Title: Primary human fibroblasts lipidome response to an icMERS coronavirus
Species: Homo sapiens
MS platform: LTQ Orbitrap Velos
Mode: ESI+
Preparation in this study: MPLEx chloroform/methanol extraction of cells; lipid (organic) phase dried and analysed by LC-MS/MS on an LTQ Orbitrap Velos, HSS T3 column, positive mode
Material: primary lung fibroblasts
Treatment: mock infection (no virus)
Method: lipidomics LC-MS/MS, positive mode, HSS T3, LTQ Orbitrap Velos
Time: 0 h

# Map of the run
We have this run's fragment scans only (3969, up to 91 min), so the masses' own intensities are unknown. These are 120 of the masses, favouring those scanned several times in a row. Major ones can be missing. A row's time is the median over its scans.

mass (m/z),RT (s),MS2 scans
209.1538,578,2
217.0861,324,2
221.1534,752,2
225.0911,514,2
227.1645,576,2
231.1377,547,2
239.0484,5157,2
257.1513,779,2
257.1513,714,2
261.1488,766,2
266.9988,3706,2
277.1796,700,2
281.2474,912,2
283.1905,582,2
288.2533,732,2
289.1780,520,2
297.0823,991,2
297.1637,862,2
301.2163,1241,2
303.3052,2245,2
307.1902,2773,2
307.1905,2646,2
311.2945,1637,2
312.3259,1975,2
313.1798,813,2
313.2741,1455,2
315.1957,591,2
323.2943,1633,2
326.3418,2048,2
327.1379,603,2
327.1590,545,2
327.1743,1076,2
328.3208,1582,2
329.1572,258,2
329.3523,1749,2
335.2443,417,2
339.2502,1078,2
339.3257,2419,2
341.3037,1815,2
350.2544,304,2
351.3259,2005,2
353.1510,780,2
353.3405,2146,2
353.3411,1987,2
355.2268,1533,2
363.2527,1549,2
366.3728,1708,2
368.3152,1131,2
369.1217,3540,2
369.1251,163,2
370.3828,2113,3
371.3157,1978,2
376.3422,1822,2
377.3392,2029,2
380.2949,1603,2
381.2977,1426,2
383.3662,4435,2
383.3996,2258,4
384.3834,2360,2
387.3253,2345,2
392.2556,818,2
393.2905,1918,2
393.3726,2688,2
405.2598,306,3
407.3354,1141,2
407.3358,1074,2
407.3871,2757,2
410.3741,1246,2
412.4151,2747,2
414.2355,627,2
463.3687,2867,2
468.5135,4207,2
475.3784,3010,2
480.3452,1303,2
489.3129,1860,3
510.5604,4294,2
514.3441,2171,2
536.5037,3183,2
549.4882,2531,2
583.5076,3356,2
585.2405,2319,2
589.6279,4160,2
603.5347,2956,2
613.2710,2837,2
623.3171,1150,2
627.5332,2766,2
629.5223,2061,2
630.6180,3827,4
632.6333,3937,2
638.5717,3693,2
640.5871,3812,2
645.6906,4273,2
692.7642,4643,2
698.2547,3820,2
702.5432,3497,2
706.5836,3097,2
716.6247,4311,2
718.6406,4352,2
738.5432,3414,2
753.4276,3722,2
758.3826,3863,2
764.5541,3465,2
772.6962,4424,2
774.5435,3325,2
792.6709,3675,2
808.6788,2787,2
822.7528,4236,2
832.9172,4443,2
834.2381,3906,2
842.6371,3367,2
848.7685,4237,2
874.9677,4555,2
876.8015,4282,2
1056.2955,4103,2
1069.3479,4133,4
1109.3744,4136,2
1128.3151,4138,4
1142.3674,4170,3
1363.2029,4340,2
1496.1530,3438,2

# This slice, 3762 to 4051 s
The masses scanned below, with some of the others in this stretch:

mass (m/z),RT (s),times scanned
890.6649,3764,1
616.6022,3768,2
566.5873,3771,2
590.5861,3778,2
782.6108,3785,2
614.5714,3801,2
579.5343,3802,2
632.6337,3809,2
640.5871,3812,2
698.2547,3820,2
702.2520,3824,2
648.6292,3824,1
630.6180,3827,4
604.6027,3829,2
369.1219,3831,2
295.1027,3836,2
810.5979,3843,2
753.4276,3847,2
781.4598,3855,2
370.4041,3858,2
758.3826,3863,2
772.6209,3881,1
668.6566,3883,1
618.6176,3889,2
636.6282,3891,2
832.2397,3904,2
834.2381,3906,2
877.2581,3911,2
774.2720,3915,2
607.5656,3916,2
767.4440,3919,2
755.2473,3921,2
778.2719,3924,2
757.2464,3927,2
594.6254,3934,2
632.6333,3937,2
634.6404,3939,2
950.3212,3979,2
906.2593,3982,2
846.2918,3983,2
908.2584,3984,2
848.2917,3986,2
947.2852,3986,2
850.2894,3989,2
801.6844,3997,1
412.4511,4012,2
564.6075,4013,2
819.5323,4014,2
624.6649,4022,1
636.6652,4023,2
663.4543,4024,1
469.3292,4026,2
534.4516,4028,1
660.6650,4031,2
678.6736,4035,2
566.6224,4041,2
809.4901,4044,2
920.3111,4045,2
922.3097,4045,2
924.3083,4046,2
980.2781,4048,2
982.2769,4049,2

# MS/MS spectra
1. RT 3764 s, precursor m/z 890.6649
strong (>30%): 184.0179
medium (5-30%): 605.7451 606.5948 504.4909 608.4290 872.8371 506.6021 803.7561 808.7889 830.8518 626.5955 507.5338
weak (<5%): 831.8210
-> Ion formula probably C52H93NO8P+. A better scan would help confirm this. Some main peaks are unassigned, so the spectrum may be mixed.

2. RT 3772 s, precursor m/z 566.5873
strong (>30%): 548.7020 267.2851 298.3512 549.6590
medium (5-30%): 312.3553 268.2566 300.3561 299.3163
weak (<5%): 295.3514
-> Composition C37H76NO2+; not identified further. A better scan would help confirm this. Some main peaks are unassigned, so the spectrum may be mixed.

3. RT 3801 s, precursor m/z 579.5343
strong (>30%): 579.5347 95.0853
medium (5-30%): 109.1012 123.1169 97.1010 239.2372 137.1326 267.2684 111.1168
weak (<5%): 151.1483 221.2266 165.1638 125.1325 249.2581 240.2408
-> Composition C37H71O4+; not identified further. Class: Glycerolipids.
Annotated peaks: m/z 579.5347 precursor | m/z 267.2684 C18H35O+ | m/z 249.2581 C18H33+ | m/z 239.2372 C16H31O+ | m/z 221.2266 C16H29+ | m/z 165.1638 C12H21+ | m/z 151.1483 C11H19+ | m/z 137.1326 C10H17+ | m/z 125.1325 C9H17+ | m/z 123.1169 C9H15+ | m/z 111.1168 C8H15+ | m/z 109.1012 C8H13+ | m/z 97.1010 C7H13+ | m/z 95.0853 C7H11+

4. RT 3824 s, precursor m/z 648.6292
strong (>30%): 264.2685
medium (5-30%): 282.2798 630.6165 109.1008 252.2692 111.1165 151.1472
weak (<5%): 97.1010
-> Level 3: Cer 18:1;O2/24:1 | C42H81NO3 | [M+H]+.
Annotated peaks: m/z 630.6165 C42H80NO2+ (H2O lost) | m/z 282.2798 C18H36NO+ | m/z 264.2685 C18H34N+ | m/z 252.2692 C17H34N+ | m/z 151.1472 C11H19+ | m/z 111.1165 C8H15+ | m/z 109.1008 C8H13+ | m/z 97.1010 C7H13+

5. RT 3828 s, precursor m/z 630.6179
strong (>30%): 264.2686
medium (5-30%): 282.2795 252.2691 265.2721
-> Elutes with scan 4, and the two masses fit one molecule, C42H81NO3, as [M+H]+ there and [M+H-H2O]+ here. The ion is then C42H80NO2+.
Annotated peaks: m/z 282.2795 C18H36NO+ | m/z 264.2686 C18H34N+ | m/z 252.2691 C17H34N+

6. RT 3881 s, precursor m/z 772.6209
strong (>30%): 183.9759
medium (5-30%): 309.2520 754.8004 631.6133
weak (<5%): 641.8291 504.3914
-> Tentatively the lipid PC 36:0 (C44H88NO8P, [M+H-H2O]+).
Annotated peaks: m/z 631.6133 C39H84O3P+

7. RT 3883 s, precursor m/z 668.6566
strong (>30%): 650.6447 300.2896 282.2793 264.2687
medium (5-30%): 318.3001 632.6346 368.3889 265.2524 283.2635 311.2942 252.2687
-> Probably Cer 42:0;O3, C42H85NO4, as [M+H]+.
Annotated peaks: m/z 650.6447 C42H84NO3+ (H2O lost) | m/z 632.6346 C42H82NO2+ (2 H2O lost) | m/z 368.3889 C24H50NO+ | m/z 318.3001 C18H40NO3+ | m/z 311.2942 C20H39O2+ | m/z 300.2896 C18H38NO2+ | m/z 283.2635 C18H35O2+ | m/z 282.2793 C18H36NO+ | m/z 265.2524 C18H33O+ | m/z 264.2687 C18H34N+ | m/z 252.2687 C17H34N+

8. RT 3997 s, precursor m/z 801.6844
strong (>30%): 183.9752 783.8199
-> Ion formula probably C46H94N2O6P+.

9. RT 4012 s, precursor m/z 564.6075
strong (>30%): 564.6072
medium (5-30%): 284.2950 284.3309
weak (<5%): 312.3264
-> Likely formula C38H77NO ([M+H]+, ion C38H78NO+). Class: Fatty Acyls.
Possible structures for C38H77NO [M+H]+ (probability): CCCCCCCCCCCCCCCCCCCCNC(=O)CCCCCCCCCCCCCCCCC (in silico) 0.11 | N-octadecylicosanamide, CCCCCCCCCCCCCCCCCCCC(=O)NCCCCCCCCCCCCCCCCCC 0.07 | CCCCCCCCCCCCCCCCCCCNC(=O)CCCCCCCCCCCCCCCCCC (in silico) 0.07 | none of these 0.75
Annotated peaks: m/z 564.6072 precursor | m/z 312.3264 C20H42NO+ | m/z 284.3309 C19H42N+ | m/z 284.2950 C18H38NO+

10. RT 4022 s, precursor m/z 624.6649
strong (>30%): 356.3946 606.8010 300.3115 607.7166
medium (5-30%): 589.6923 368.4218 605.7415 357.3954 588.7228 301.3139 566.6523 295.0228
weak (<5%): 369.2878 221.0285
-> Reads as inorganic or metal-containing ion. A better scan would help confirm this.

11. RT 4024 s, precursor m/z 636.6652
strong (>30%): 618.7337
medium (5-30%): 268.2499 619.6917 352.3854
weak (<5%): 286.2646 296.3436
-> Ion formula probably C42H86NO2+. Some main peaks are unassigned, so the spectrum may be mixed.

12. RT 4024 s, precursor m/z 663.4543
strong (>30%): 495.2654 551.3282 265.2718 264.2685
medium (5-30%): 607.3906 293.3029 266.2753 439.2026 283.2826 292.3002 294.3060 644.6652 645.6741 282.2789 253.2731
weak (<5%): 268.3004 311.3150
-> Likely formula C42H63O4P ([M+H]+, ion C42H64O4P+).
Possible structures for C42H63O4P [M+H]+ (probability): Tris(2,4-di-tert-butylphenyl)phosphate, CC(C)(C)c1ccc(OP(=O)(Oc2ccc(C(C)(C)C)cc2C(C)(C)C)Oc2ccc(C(C)(C)C)cc2C(C)(C)C)c(C(C)(C)C)c1 0.20 | tris(3,5-ditert-butylphenyl) phosphate, CC(C)(C)c1cc(OP(=O)(Oc2cc(C(C)(C)C)cc(C(C)(C)C)c2)Oc2cc(C(C)(C)C)cc(C(C)(C)C)c2)cc(C(C)(C)C)c1 0.04 | none of these 0.76
Annotated peaks: m/z 607.3906 C38H56O4P+ (C4H8 lost) | m/z 551.3282 C34H48O4P+ | m/z 495.2654 C30H40O4P+ | m/z 439.2026 C26H32O4P+

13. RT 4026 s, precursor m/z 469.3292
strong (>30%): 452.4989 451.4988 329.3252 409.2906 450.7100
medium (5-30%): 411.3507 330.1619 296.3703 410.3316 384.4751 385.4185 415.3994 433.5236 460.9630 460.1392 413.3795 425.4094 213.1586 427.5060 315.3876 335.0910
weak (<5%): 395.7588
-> Ion formula probably C28H46NaO4+. This ion alone may not settle the call.

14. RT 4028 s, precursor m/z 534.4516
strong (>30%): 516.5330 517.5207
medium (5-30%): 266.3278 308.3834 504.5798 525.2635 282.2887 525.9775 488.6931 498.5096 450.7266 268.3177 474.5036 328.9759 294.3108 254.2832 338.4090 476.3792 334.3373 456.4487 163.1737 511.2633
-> Ion formula probably C33H60NO4+.

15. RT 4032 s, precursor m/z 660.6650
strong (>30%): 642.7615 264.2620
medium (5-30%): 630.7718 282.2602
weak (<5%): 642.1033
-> Ion formula probably C44H86NO2+. Some main peaks are unassigned, so the spectrum may be mixed.

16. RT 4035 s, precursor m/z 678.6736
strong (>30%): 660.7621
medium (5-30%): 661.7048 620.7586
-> Ion formula probably C44H88NO3+. A better scan would help confirm this. Some main peaks are unassigned, so the spectrum may be mixed.

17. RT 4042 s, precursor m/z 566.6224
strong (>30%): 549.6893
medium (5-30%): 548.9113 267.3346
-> Ion formula probably C38H80NO+. A better scan would help confirm this. Some main peaks are unassigned, so the spectrum may be mixed.

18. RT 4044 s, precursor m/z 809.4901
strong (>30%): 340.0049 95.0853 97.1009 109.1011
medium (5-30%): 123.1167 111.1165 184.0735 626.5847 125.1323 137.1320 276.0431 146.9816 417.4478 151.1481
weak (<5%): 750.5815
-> By mass alone: 151.1481 C11H19+, 137.1320 C10H17+, 125.1323 C9H17+, 123.1167 C9H15+, 111.1165 C8H15+, 109.1011 C8H13+, 97.1009 C7H13+, 95.0853 C7H11+.

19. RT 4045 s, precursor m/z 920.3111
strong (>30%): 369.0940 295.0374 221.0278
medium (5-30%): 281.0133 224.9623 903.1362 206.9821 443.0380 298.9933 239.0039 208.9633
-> Reads as siloxane background ion. A better scan would help confirm this.

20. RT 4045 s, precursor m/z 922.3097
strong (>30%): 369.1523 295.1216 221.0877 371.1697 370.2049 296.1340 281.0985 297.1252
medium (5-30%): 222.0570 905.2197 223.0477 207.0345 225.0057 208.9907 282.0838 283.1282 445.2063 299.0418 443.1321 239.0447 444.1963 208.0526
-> Reads as siloxane background ion. A better scan would help confirm this.

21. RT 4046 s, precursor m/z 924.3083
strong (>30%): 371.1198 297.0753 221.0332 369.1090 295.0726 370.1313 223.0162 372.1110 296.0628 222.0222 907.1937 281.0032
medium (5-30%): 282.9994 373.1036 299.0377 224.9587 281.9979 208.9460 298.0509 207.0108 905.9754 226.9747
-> Reads as siloxane background ion. A better scan would help confirm this.

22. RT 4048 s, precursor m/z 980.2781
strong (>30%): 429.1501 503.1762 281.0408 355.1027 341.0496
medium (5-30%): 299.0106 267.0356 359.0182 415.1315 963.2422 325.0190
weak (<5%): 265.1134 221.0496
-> Reads as siloxane background ion. A better scan would help confirm this.

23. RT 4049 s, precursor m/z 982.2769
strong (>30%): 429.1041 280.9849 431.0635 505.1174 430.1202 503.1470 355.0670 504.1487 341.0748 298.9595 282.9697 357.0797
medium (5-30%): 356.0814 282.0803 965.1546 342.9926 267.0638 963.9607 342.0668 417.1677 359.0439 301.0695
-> Reads as siloxane background ion. A better scan would help confirm this.

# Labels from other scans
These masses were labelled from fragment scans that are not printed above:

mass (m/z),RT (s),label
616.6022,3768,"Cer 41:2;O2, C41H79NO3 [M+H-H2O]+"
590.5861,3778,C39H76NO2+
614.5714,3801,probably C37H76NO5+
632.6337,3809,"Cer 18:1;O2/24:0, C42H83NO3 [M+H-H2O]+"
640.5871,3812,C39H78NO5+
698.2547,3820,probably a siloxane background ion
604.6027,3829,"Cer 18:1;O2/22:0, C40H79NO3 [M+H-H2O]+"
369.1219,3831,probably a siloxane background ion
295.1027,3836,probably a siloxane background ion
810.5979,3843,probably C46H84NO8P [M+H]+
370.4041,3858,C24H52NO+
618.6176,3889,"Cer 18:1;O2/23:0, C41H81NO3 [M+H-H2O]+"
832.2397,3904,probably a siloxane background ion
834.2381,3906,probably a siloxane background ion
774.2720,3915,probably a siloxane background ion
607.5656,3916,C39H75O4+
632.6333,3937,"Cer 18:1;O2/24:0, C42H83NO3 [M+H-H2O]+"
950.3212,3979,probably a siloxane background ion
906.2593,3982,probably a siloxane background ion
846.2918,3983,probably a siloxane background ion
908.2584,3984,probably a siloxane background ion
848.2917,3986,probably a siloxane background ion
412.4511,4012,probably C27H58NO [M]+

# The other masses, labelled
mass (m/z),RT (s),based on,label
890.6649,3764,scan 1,tentatively C52H93NO8P+ (the spectrum may be mixed)
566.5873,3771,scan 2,probably C37H76NO2+ (the spectrum may be mixed)
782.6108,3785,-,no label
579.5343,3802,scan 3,C37H71O4+
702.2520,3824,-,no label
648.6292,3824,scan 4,"Cer 18:1;O2/24:1, C42H81NO3 [M+H]+"
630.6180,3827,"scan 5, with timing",probably [M+H-H2O]+ of the molecule that gives 648.6292 (Cer 18:1;O2/24:1)
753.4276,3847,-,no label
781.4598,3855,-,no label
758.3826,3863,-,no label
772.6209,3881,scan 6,"tentatively PC 36:0, C44H88NO8P [M+H-H2O]+"
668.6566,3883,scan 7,"likely Cer 42:0;O3, C42H85NO4 [M+H]+"
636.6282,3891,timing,probably [M+H]+ of the molecule that gives 618.6176 (Cer 18:1;O2/23:0)
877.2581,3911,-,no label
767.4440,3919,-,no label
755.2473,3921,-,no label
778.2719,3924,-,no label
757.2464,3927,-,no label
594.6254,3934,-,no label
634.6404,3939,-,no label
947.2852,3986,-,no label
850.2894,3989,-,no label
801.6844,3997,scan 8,tentatively C46H94N2O6P+
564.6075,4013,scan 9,probably C38H77NO [M+H]+
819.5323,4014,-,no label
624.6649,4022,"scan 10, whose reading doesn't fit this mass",no label
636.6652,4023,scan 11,tentatively C42H86NO2+ (the spectrum may be mixed)
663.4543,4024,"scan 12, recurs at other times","probably C42H63O4P [M+H]+ (perhaps background, or a peak's tail)"
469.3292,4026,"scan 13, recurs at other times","tentatively C28H46NaO4+ (perhaps background, or a peak's tail)"
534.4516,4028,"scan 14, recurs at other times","tentatively C33H60NO4+ (perhaps background, or a peak's tail)"
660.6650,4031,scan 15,tentatively C44H86NO2+ (the spectrum may be mixed)
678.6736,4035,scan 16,tentatively C44H88NO3+ (the spectrum may be mixed)
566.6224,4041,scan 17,tentatively C38H80NO+ (the spectrum may be mixed)
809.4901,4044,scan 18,no label
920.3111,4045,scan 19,probably a siloxane background ion
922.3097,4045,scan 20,probably a siloxane background ion
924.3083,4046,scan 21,probably a siloxane background ion
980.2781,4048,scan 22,probably a siloxane background ion
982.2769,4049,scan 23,probably a siloxane background ion

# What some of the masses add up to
- At 3824 s, 2 masses probably come from one molecule, Cer 18:1;O2/24:1 (C42H81NO3): 648.6292 [M+H]+ and 630.6180 [M+H-H2O]+.
- At 3889 s, 2 masses probably come from one molecule, Cer 18:1;O2/23:0 (C41H81NO3): 618.6176 [M+H-H2O]+ and 636.6282 [M+H]+.